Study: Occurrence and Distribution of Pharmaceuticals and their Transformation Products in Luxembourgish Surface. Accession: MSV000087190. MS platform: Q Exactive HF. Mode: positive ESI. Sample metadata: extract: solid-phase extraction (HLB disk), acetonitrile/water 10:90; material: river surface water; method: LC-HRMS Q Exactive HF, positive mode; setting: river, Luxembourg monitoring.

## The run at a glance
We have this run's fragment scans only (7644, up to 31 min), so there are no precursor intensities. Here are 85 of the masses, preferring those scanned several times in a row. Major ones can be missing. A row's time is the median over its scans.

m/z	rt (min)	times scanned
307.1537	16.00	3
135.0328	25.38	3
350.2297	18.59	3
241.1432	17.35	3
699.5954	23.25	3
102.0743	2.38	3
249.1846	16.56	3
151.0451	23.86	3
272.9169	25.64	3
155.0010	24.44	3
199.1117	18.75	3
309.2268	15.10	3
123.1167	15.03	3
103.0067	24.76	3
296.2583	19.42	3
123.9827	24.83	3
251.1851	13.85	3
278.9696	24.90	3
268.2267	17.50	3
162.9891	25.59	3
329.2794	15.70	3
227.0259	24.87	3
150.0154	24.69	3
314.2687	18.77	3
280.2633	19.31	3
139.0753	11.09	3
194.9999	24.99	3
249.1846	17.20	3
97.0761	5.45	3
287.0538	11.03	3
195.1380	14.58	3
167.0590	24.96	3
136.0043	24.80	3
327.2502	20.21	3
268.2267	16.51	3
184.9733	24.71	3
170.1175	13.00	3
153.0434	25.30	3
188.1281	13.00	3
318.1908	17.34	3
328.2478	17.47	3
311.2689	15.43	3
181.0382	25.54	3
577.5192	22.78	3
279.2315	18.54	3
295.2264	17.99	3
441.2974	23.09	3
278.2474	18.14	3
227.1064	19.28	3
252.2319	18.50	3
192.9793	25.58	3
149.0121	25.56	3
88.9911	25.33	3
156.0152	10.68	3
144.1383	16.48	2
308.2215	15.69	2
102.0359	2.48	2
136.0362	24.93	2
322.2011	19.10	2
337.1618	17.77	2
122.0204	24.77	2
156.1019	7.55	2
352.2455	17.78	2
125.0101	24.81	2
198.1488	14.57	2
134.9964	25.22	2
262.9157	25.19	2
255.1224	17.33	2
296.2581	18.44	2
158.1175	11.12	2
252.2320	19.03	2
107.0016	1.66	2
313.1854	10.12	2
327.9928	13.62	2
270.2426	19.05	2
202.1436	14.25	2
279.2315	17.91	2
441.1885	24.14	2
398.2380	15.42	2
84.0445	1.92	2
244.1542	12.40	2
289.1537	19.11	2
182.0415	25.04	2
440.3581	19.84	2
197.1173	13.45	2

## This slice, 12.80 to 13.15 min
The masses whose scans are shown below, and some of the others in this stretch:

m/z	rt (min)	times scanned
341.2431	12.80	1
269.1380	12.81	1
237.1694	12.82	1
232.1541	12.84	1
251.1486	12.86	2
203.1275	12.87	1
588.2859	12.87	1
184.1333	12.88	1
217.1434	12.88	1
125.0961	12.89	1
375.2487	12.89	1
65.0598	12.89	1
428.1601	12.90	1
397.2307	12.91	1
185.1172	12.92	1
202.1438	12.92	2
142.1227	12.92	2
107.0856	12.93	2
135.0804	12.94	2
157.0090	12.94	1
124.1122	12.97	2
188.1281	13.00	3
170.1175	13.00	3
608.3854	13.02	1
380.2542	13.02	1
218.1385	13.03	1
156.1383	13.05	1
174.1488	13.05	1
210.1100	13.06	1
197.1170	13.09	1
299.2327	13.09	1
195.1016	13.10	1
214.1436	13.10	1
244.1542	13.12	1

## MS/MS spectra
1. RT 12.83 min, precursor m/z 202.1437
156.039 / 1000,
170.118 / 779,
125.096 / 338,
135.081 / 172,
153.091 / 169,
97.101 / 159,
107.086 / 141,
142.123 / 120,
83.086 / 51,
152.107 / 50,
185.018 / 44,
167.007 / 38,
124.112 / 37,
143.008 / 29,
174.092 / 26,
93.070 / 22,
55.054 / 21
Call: Best ion formula, uncertain: C10H20NO3+. Estimated probability 0.75.
Peaks: 83.086 C6H11+ loss of C4H9NO3 | 97.101 C7H13+ loss of C3H7NO3 | 107.086 C8H11+ | 125.096 C8H13O+ loss of C2H7NO2 | 135.081 C9H11O+ | 142.123 C8H16NO+ loss of C2H4O2 | 152.107 C9H14NO+ | 153.091 C9H13O2+ | 170.118 C9H16NO2+ loss of CH4O

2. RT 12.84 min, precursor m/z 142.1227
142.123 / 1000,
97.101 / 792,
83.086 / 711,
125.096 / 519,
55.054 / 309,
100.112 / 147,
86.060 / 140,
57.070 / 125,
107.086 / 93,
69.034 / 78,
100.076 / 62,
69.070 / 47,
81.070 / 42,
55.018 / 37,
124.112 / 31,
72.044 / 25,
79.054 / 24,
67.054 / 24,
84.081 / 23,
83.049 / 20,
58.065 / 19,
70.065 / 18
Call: The ion is C8H16NO+. Estimated probability 1.00.
Peaks: 55.018 C3H3O+ loss of C5H13N | 55.054 C4H7+ loss of C4H9NO | 57.070 C4H9+ loss of C4H7NO | 69.034 C4H5O+ loss of C4H11N | 69.070 C5H9+ loss of C3H7NO | 81.070 C6H9+ loss of C2H7NO | 83.086 C6H11+ loss of C2H5NO | 86.060 C4H8NO+ loss of C4H8 | 97.101 C7H13+ loss of CH3NO | 100.076 C5H10NO+ loss of C3H6 | 100.112 C6H14N+ loss of C2H2O | 107.086 C8H11+ loss of H2O + NH3 | 125.096 C8H13O+ loss of NH3 | 142.123 C8H16NO+ (precursor)

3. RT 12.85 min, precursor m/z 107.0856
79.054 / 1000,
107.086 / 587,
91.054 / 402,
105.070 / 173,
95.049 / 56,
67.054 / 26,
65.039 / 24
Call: The ion is C8H11+. Estimated probability 1.00.
Peaks: 79.054 C6H7+ loss of C2H4 | 91.054 C7H7+ loss of CH4 | 107.086 C8H11+ (precursor)

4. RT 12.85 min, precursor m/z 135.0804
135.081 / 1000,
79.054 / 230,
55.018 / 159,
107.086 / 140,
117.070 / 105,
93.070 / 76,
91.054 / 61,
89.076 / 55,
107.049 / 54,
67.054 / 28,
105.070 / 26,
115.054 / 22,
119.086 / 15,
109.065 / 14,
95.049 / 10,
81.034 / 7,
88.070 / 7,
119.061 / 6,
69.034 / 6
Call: The ion is C9H11O+. Possibly formed in the source. Estimated probability 1.00.
Peaks: 55.018 C3H3O+ loss of C6H8 | 67.054 C5H7+ loss of C4H4O | 79.054 C6H7+ loss of C3H4O | 91.054 C7H7+ loss of C2H4O | 93.070 C7H9+ loss of C2H2O | 95.049 C6H7O+ loss of C3H4 | 105.070 C8H9+ loss of CH2O | 107.049 C7H7O+ loss of C2H4 | 107.086 C8H11+ loss of CO | 109.065 C7H9O+ loss of C2H2 | 117.070 C9H9+ loss of H2O | 135.081 C9H11O+ (precursor)

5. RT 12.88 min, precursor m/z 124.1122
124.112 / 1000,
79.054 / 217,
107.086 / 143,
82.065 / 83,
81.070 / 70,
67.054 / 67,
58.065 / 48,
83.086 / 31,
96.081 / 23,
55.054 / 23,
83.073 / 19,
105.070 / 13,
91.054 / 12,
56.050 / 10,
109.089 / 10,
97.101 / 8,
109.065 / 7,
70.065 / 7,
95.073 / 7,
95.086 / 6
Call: The ion is C8H14N+. Possibly formed in the source. Estimated probability 0.95.
Peaks: 55.054 C4H7+ loss of C4H7N | 56.050 C3H6N+ loss of C5H8 | 58.065 C3H8N+ loss of C5H6 | 67.054 C5H7+ loss of C3H7N | 79.054 C6H7+ loss of C2H7N | 81.070 C6H9+ loss of C2H5N | 82.065 C5H8N+ loss of C3H6 | 83.086 C6H11+ loss of C2H3N | 96.081 C6H10N+ loss of C2H4 | 107.086 C8H11+ loss of NH3 | 124.112 C8H14N+ (precursor)

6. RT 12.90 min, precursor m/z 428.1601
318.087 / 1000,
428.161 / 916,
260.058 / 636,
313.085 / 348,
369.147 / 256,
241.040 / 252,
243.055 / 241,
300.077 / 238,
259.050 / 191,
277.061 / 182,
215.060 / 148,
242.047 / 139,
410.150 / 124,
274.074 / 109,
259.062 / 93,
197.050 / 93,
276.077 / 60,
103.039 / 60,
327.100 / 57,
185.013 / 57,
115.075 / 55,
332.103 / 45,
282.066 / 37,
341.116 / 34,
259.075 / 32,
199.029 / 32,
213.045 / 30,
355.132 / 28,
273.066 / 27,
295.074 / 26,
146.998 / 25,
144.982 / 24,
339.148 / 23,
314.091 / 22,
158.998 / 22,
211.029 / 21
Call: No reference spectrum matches. No confident formula. Precursor loses H2O to 410.150. Low-mass fragments fit 115.075 C6H11O2+, 103.039 C4H7O3+.

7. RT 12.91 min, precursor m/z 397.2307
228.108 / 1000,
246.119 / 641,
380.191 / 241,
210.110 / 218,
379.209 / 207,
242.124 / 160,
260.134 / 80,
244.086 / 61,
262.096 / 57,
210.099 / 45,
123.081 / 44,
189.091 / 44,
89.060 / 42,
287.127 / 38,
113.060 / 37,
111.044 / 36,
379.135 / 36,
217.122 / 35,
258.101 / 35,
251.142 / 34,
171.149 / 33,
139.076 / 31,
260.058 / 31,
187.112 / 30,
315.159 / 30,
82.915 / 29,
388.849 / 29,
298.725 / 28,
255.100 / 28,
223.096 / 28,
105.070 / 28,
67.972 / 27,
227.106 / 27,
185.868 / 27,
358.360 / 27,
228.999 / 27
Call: Best ion formula, uncertain: C18H34N2NaO6+. Another ion of the same compound would help confirm this. Estimated probability 0.65.
Peaks: 89.060 C4H9O2+ | 123.081 C8H11O+ | 189.091 C12H13O2+ | 210.110 C9H17NNaO3+ loss of C9H17NO3

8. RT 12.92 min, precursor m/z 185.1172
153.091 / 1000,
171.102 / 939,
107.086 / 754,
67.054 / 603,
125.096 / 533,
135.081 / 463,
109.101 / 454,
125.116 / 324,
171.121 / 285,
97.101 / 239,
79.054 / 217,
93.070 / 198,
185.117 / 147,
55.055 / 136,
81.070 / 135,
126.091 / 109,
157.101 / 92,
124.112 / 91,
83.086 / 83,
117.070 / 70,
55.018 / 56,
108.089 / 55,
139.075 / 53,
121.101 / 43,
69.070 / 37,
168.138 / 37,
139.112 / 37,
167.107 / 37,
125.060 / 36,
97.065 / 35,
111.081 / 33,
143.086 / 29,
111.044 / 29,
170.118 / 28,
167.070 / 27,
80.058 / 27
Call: Ion C10H17O3+, likely [M+H]+ of C10H16O3; structure open. Estimated probability 0.85.
Peaks: 55.018 C3H3O+ loss of C7H14O2 | 55.055 C4H7+ loss of C6H10O3 | 67.054 C5H7+ loss of C5H10O3 | 79.054 C6H7+ loss of C4H10O3 | 81.070 C6H9+ loss of C4H8O3 | 83.086 C6H11+ loss of C4H6O3 | 93.070 C7H9+ loss of C3H8O3 | 97.101 C7H13+ loss of C3H4O3 | 107.086 C8H11+ loss of C2H6O3 | 109.101 C8H13+ loss of C2H4O3 | 117.070 C9H9+ | 121.101 C9H13+ loss of CH2O2 + H2O | 125.096 C8H13O+ loss of C2H4O2 | 135.081 C9H11O+ | 139.075 C8H11O2+ loss of C2H6O | 153.091 C9H13O2+ loss of CH4O | 171.102 C9H15O3+ loss of CH2 | 185.117 C10H17O3+ (precursor)

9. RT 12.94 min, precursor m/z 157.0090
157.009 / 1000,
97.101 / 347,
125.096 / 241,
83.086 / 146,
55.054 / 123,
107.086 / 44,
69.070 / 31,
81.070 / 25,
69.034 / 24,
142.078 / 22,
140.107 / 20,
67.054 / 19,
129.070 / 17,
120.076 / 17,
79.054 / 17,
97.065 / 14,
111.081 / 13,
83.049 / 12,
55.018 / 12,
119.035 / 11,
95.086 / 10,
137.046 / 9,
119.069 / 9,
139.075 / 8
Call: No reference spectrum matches. No confident formula.

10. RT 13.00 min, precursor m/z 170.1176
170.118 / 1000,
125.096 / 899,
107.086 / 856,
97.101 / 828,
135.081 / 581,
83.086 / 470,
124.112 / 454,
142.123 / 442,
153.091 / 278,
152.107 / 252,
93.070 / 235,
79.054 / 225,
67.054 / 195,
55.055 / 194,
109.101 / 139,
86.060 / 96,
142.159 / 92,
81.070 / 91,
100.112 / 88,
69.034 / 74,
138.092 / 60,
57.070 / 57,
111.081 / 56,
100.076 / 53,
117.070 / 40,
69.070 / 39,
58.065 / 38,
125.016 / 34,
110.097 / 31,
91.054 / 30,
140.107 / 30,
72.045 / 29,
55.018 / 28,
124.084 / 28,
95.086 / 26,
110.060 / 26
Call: The ion is C9H16NO2+. Estimated probability 1.00.
Peaks: 55.055 C4H7+ loss of C5H9NO2 | 57.070 C4H9+ loss of C5H7NO2 | 58.065 C3H8N+ loss of C6H8O2 | 67.054 C5H7+ loss of C4H9NO2 | 69.034 C4H5O+ loss of C5H11NO | 69.070 C5H9+ loss of C4H7NO2 | 79.054 C6H7+ loss of C3H9NO2 | 81.070 C6H9+ loss of C3H7NO2 | 83.086 C6H11+ loss of C3H5NO2 | 86.060 C4H8NO+ loss of C5H8O | 93.070 C7H9+ loss of C2H7NO2 | 97.101 C7H13+ loss of C2H3NO2 | 100.076 C5H10NO+ loss of C4H6O | 100.112 C6H14N+ loss of C3H2O2 | 107.086 C8H11+ loss of CH5NO2 | 109.101 C8H13+ loss of CH3NO2 | 111.081 C7H11O+ loss of C2H5NO | 117.070 C9H9+ loss of 2 H2O + NH3 | 124.112 C8H14N+ loss of CH2O2 | 125.096 C8H13O+ loss of CH3NO | 135.081 C9H11O+ loss of H2O + NH3 | 138.092 C8H12NO+ loss of CH4O | 142.123 C8H16NO+ loss of CO | 152.107 C9H14NO+ loss of H2O | 153.091 C9H13O2+ loss of NH3 | 170.118 C9H16NO2+ (precursor)

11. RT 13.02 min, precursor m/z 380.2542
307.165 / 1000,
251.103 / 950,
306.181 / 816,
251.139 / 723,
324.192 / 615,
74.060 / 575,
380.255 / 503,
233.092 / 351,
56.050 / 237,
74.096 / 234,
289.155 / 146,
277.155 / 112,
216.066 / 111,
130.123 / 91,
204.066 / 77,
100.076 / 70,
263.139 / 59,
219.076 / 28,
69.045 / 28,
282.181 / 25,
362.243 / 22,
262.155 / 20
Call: Putatively Celiprolol (C20H33N3O4, [M+H]+): c1c(NC(=O)N(CC)CC)ccc(OCC(O)CNC(C)(C)C)c1C(C)=O. (Organooxygen compounds).
Peaks: 56.050 C3H6N+ | 74.060 C3H8NO+ | 74.096 C4H12N+ | 100.076 C5H10NO+ | 130.123 C7H16NO+ | 204.066 C11H10NO3+ | 251.103 C12H15N2O4+ loss of C8H19N | 251.139 C13H19N2O3+ loss of C7H15NO | 262.155 C14H20N3O2+ loss of C6H14O2 | 263.139 C14H19N2O3+ loss of C6H15NO | 277.155 C15H21N2O3+ loss of C5H13NO | 282.181 C14H24N3O3+ loss of C6H10O | 306.181 C16H24N3O3+ loss of C4H10O | 307.165 C16H23N2O4+ loss of C4H11N | 324.192 C16H26N3O4+ loss of C4H8 | 362.243 C20H32N3O3+ loss of H2O | 380.255 C20H34N3O4+ (precursor)

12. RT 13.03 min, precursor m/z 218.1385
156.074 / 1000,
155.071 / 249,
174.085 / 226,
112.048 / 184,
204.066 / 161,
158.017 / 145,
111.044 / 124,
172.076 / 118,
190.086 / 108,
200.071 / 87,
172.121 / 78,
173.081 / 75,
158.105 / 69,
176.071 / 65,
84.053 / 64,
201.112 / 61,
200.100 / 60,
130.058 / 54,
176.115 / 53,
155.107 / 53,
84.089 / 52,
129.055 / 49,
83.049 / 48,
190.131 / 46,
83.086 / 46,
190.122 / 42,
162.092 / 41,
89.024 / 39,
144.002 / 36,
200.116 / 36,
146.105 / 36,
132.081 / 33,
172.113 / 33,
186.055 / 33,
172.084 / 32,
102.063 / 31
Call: Best ion formula, uncertain: C10H20NO4+. Another ion of the same compound would help confirm this.

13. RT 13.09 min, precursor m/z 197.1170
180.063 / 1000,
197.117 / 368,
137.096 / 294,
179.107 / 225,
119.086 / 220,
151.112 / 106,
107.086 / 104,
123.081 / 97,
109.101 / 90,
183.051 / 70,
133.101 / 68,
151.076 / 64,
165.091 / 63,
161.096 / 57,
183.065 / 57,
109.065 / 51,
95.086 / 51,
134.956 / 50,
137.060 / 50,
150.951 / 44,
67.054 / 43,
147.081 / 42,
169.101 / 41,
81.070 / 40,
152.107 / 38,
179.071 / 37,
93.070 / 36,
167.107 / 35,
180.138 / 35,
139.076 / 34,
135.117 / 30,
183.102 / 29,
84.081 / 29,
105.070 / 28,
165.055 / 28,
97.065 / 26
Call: Ion C11H17O3+, likely [M+H]+ of C11H16O3; structure open.

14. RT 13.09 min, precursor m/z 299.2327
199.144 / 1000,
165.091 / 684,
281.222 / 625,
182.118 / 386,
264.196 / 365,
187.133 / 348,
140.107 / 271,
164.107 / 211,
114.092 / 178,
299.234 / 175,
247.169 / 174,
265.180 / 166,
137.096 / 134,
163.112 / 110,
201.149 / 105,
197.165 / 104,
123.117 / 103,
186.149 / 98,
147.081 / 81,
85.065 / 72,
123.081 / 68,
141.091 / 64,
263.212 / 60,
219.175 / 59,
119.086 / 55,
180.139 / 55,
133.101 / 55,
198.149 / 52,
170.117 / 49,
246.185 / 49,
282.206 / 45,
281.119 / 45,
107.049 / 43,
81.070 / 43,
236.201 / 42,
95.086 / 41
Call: Best ion formula, uncertain: C16H31N2O3+. Estimated probability 0.63.
Peaks: 81.070 C6H9+ | 85.065 C5H9O+ | 95.086 C7H11+ | 107.049 C7H7O+ | 114.092 C6H12NO+ loss of C10H19NO2 | 119.086 C9H11+ | 123.081 C8H11O+ loss of C8H20N2O2 | 123.117 C9H15+ loss of C7H16N2O3 | 133.101 C10H13+ | 137.096 C9H13O+ loss of C7H18N2O2 | 140.107 C8H14NO+ loss of C8H17NO2 | 141.091 C8H13O2+ loss of C8H18N2O | 147.081 C10H11O+ | 163.112 C11H15O+ | 164.107 C10H14NO+ | 170.117 C9H16NO2+ loss of C7H15NO | 180.139 C11H18NO+ loss of C5H13NO2 | 182.118 C10H16NO2+ loss of C6H15NO | 186.149 C10H20NO2+ loss of C6H11NO | 187.133 C10H19O3+ loss of C6H12N2 | 197.165 C11H21N2O+ loss of C5H10O2 | 198.149 C11H20NO2+ loss of C5H11NO | 199.144 C10H19N2O2+ loss of C6H12O | 219.175 C15H23O+ | 236.201 C15H26NO+ loss of CH5NO2 | 246.185 C16H24NO+ loss of 2 H2O + NH3 | 263.212 C16H27N2O+ loss of 2 H2O | 264.196 C16H26NO2+ loss of H2O + NH3 | 281.222 C16H29N2O2+ loss of H2O | 282.206 C16H28NO3+ loss of NH3 | 299.234 C16H31N2O3+ (precursor)

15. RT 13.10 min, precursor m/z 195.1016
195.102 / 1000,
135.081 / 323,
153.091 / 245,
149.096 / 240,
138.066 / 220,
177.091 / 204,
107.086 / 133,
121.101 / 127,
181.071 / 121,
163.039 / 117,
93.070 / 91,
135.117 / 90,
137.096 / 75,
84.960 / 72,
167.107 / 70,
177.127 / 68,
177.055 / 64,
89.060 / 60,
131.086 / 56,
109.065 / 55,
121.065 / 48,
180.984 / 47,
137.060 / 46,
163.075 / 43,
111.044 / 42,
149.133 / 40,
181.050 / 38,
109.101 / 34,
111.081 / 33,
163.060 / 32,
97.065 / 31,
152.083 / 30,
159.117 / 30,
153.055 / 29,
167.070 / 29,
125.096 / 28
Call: The ion is C11H15O3+. Estimated probability 1.00.
Peaks: 93.070 C7H9+ loss of C4H6O3 | 97.065 C6H9O+ loss of C5H6O2 | 107.086 C8H11+ loss of C3H4O3 | 109.065 C7H9O+ loss of C4H6O2 | 109.101 C8H13+ loss of C3H2O3 | 111.044 C6H7O2+ loss of C5H8O | 111.081 C7H11O+ loss of C4H4O2 | 121.065 C8H9O+ loss of C3H6O2 | 121.101 C9H13+ loss of C2H2O3 | 125.096 C8H13O+ loss of C3H2O2 | 131.086 C10H11+ loss of CH2O2 + H2O | 135.081 C9H11O+ loss of C2H4O2 | 137.060 C8H9O2+ loss of C3H6O | 137.096 C9H13O+ loss of C2H2O2 | 149.096 C10H13O+ loss of CH2O2 | 153.055 C8H9O3+ loss of C3H6 | 153.091 C9H13O2+ loss of C2H2O | 163.075 C10H11O2+ loss of CH4O | 167.070 C9H11O3+ loss of C2H4 | 167.107 C10H15O2+ loss of CO | 177.091 C11H13O2+ loss of H2O | 195.102 C11H15O3+ (precursor)

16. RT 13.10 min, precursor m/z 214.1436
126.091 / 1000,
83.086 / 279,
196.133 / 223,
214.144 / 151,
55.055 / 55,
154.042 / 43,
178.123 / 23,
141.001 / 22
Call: The ion is C11H20NO3+. Estimated probability 1.00.
Peaks: 55.055 C4H7+ loss of C7H13NO3 | 83.086 C6H11+ loss of C5H9NO3 | 126.091 C7H12NO+ loss of C4H8O2 | 196.133 C11H18NO2+ loss of H2O | 214.144 C11H20NO3+ (precursor)

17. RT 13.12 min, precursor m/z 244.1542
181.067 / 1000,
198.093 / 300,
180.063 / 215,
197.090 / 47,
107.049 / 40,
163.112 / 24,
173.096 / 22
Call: The ion is C12H22NO4+. A better scan would help confirm this. Some main peaks are unassigned, so the spectrum may be mixed.

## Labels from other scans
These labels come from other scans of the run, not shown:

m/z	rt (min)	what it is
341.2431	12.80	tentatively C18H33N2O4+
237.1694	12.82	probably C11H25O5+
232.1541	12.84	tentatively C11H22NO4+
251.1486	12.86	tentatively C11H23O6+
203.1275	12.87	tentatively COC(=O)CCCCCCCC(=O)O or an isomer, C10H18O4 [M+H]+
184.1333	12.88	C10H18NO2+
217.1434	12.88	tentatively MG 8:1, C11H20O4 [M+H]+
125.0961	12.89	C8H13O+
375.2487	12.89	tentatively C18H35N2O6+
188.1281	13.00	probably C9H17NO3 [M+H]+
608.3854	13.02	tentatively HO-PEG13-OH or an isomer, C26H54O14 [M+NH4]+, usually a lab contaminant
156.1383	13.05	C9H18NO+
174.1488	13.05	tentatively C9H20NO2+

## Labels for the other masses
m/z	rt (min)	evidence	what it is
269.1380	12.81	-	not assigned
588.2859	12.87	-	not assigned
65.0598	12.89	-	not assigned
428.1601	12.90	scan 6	not assigned
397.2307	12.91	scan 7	tentatively C18H34N2NaO6+
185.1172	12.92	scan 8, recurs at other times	probably C10H16O3 [M+H]+ (perhaps background, or a peak's tail)
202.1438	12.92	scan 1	tentatively C10H20NO3+
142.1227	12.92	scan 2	C8H16NO+
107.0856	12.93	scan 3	C8H11+
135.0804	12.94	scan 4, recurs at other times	C9H11O+ (perhaps background, or a peak's tail)
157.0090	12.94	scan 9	not assigned
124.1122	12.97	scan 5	C8H14N+
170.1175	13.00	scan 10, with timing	probably [M+H-H2O]+ of the molecule that gives 188.1281 (C9H17NO3)
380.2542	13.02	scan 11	putatively Celiprolol, C20H33N3O4 [M+H]+
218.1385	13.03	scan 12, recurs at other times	tentatively C10H20NO4+ (perhaps background, or a peak's tail)
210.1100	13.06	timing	probably [M+Na]+ of the molecule that gives 188.1281 (C9H17NO3)
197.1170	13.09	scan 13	probably C11H16O3 [M+H]+
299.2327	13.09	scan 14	tentatively C16H31N2O3+
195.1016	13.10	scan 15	C11H15O3+
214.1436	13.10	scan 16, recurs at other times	C11H20NO3+ (perhaps background, or a peak's tail)
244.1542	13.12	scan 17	probably C12H22NO4+ (the spectrum may be mixed)

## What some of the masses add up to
- At 13.00 min, 3 masses probably come from one molecule, C9H17NO3: 188.1281 [M+H]+, 210.1100 [M+Na]+ and 170.1175 [M+H-H2O]+.